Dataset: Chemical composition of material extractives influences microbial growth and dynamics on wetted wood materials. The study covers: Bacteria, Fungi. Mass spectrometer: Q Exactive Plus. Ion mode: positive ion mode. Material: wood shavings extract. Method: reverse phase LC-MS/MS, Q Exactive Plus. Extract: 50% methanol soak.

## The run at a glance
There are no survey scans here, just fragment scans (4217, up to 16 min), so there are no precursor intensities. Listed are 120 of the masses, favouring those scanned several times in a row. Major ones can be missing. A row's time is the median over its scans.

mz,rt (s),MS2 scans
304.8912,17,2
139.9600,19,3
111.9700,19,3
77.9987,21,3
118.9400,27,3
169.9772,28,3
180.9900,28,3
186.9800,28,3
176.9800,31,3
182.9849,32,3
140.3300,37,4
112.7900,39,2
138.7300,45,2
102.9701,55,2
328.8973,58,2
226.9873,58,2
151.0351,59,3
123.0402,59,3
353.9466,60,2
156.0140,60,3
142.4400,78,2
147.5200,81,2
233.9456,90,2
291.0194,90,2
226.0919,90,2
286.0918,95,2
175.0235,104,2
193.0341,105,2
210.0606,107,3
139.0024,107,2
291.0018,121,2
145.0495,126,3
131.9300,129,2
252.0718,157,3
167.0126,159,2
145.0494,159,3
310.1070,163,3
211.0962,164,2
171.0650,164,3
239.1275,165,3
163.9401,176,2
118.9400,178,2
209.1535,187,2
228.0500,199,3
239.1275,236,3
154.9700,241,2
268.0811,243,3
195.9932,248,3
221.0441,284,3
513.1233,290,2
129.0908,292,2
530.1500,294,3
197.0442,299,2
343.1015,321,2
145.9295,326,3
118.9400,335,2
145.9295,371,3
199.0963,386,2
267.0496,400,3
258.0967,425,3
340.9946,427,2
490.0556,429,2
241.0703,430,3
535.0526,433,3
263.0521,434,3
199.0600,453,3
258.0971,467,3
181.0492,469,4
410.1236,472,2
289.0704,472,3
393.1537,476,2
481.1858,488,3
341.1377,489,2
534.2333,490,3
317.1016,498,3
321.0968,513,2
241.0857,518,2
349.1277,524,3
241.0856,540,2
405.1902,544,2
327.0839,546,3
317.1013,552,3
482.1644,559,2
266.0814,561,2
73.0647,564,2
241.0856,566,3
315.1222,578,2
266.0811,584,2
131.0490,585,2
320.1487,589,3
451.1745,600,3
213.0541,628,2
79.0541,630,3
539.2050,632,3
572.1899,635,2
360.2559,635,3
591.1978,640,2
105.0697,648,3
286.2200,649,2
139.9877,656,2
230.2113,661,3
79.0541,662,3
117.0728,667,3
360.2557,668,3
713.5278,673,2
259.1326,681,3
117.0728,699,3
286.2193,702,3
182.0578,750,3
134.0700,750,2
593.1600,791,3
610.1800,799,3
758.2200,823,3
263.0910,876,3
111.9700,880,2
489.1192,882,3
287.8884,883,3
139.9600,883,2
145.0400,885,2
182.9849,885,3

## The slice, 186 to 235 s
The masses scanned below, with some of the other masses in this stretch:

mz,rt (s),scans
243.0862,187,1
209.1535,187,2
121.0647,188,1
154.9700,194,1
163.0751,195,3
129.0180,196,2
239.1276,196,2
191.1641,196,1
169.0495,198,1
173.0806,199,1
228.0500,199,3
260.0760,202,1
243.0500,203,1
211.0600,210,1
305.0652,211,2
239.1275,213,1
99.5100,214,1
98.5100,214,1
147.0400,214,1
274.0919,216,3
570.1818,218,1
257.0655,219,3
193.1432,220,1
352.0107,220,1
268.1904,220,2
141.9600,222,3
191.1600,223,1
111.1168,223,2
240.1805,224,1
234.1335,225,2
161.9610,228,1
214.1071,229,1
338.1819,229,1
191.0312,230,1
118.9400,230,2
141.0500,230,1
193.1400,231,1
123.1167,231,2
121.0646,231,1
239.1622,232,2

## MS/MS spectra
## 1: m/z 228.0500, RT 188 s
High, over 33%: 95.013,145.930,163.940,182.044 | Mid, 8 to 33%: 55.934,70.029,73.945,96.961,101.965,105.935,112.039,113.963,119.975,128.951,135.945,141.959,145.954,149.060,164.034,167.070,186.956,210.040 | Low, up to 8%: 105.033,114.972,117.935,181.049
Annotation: Ion C9H10NO6+, likely [M+H]+ of C9H9NO6; structure open. Much of the strong signal is not assigned to this ion.

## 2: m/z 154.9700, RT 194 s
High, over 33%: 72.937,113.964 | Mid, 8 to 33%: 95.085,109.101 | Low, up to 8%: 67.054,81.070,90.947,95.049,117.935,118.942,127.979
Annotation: Reads as inorganic or metal-containing ion.

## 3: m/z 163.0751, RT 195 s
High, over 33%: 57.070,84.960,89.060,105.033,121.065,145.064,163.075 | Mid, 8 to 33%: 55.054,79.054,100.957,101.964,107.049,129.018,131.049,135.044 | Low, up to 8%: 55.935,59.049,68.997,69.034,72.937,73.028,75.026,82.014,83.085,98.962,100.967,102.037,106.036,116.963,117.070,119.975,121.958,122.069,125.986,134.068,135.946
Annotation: Ion C10H11O2+, likely [M+H]+ of C10H10O2; structure open.
Possible structures for C10H10O2 [M+H]+ (probability): Benzoylacetone, CC(=O)CC(=O)c1ccccc1, p=0.33; none of these, p=0.67

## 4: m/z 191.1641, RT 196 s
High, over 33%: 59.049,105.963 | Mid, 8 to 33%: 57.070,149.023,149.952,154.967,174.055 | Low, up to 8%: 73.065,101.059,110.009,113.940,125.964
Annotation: Ion C10H23O3+, likely [M+H]+ of C10H22O3; structure open.
Possible structures for C10H22O3 [M+H]+ (probability): 1-(1-butoxypropan-2-yloxy)propan-2-ol, CCCCOCC(C)OCC(C)O, p=0.18; 2-(2-butoxypropoxy)propan-1-ol, CCCCOC(C)COC(C)CO, p=0.05; none of these, p=0.77

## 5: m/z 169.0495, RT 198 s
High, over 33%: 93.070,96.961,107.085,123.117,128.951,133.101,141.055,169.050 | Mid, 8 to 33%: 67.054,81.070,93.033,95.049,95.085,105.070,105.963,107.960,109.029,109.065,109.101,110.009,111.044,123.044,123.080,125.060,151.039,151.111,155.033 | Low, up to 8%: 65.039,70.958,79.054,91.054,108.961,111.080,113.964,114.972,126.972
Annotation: Ion C8H9O4+, likely [M+H]+ of C8H8O4; structure open. Much of the strong signal is not assigned to this ion.

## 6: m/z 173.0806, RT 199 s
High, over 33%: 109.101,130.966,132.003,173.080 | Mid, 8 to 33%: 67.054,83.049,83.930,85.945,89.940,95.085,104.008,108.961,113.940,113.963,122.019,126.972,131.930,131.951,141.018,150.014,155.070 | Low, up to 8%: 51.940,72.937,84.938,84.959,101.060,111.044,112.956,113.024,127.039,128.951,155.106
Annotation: Tentative composition C8H13O4+. A better scan would help confirm this. Much of the strong signal is not assigned to this ion.

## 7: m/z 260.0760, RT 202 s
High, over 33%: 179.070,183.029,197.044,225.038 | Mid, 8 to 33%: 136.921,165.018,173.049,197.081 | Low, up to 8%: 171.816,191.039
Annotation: Tentative composition C10H14NO7+. This ion alone may not settle the call.

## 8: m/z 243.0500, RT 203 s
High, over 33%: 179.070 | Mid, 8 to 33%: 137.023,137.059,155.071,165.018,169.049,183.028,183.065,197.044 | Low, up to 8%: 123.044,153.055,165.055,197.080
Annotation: Tentative composition C10H11O7+.

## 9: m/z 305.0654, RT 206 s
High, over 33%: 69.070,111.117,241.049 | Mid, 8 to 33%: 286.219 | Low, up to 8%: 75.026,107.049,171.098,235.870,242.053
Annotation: Tentative composition C15H13O7+. A better scan would help confirm this.

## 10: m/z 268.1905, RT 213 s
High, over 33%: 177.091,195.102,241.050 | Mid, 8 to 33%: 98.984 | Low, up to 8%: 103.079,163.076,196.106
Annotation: The ion is C15H26NO3+. Much of the strong signal is not assigned to this ion.

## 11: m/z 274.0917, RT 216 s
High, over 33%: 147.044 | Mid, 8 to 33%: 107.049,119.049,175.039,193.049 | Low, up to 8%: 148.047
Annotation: Tentatively Piscidic Acid, O=C(O)C(O)C(O)(Cc1ccc(O)cc1)C(=O)O (C11H12O7, [M+NH4]+).
Possible structures for C11H12O7 [M+NH4]+ (probability): Piscidic Acid, O=C(O)C(O)C(O)(Cc1ccc(O)cc1)C(=O)O, p=0.51; O=C(O)Cc1ccc(O)c(C(O)C(O)C(=O)O)c1, p=0.05; none of these, p=0.44

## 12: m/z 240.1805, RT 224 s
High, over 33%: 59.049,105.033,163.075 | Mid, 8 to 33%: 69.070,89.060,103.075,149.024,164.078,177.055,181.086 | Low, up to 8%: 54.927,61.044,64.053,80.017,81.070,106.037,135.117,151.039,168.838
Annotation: The ion is C10H26NO5+.

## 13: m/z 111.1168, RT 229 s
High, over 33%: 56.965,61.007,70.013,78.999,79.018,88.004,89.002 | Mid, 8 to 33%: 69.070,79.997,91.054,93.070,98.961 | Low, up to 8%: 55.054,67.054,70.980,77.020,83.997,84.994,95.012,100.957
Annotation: Tentative composition C8H15+. Possibly formed in the source. Much of the strong signal is not assigned to this ion.

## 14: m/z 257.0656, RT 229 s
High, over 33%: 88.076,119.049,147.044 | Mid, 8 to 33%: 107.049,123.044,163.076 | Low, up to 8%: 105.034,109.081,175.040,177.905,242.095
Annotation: Tentatively Piscidic Acid, O=C(O)C(O)C(O)(Cc1ccc(O)cc1)C(=O)O (C11H12O7, [M+H]+). A better scan would help confirm this.
Possible structures for C11H12O7 [M+H]+ (probability): Piscidic Acid, O=C(O)C(O)C(O)(Cc1ccc(O)cc1)C(=O)O, p=0.65; none of these, p=0.35

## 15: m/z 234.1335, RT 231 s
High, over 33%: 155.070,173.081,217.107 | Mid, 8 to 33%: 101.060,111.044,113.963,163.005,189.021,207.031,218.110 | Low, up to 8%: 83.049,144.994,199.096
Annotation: [M+NH4]+ of C10H16O5, probably Lactone G (AA-DEG), O=C1CCCCC(=O)OCCOCCO1.
Possible structures for C10H16O5 [M+NH4]+ (probability): Lactone G (AA-DEG), O=C1CCCCC(=O)OCCOCCO1, p=0.82; none of these, p=0.18

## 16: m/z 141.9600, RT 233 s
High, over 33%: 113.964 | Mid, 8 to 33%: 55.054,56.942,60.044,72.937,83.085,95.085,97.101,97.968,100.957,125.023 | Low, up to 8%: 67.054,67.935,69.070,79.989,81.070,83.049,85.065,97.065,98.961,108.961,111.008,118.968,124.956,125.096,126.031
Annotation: Probably not a sample metabolite as such: iron adduct ion, FeC3H4NO2+. A better scan would help confirm this.

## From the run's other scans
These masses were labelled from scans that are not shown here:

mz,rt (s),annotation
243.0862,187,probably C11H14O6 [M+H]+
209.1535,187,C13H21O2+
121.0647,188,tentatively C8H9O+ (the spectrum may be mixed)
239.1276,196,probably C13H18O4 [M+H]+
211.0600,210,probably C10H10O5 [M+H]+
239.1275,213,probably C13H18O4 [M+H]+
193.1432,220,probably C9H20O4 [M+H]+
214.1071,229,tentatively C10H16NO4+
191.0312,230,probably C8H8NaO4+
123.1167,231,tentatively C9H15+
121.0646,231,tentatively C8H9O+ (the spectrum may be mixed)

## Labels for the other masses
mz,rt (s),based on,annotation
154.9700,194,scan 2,probably an inorganic or metal-containing ion
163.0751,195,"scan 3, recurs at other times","probably C10H10O2 [M+H]+ (perhaps background, or a peak's tail)"
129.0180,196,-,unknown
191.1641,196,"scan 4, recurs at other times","probably C10H22O3 [M+H]+ (perhaps background, or a peak's tail)"
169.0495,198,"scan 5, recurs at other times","probably C8H8O4 [M+H]+ (the spectrum may be mixed) (perhaps background, or a peak's tail)"
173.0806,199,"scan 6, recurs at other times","tentatively C8H13O4+ (the spectrum may be mixed) (perhaps background, or a peak's tail)"
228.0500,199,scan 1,probably C9H9NO6 [M+H]+ (the spectrum may be mixed)
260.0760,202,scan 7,tentatively C10H14NO7+
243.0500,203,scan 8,tentatively C10H11O7+
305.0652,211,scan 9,tentatively C15H13O7+
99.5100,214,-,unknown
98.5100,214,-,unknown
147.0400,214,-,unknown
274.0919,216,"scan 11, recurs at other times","tentatively Piscidic Acid, C11H12O7 [M+NH4]+ (perhaps background, or a peak's tail)"
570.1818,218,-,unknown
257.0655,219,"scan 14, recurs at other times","tentatively Piscidic Acid, C11H12O7 [M+H]+ (perhaps background, or a peak's tail)"
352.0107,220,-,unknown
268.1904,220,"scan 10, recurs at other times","probably C15H26NO3+ (the spectrum may be mixed) (perhaps background, or a peak's tail)"
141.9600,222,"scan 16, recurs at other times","probably an iron adduct ion (perhaps background, or a peak's tail)"
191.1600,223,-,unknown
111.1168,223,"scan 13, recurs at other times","tentatively C8H15+ (the spectrum may be mixed) (perhaps background, or a peak's tail)"
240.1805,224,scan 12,probably C10H26NO5+
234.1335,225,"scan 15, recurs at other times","likely Lactone G (AA-DEG), C10H16O5 [M+NH4]+, usually a lab contaminant (perhaps background, or a peak's tail)"
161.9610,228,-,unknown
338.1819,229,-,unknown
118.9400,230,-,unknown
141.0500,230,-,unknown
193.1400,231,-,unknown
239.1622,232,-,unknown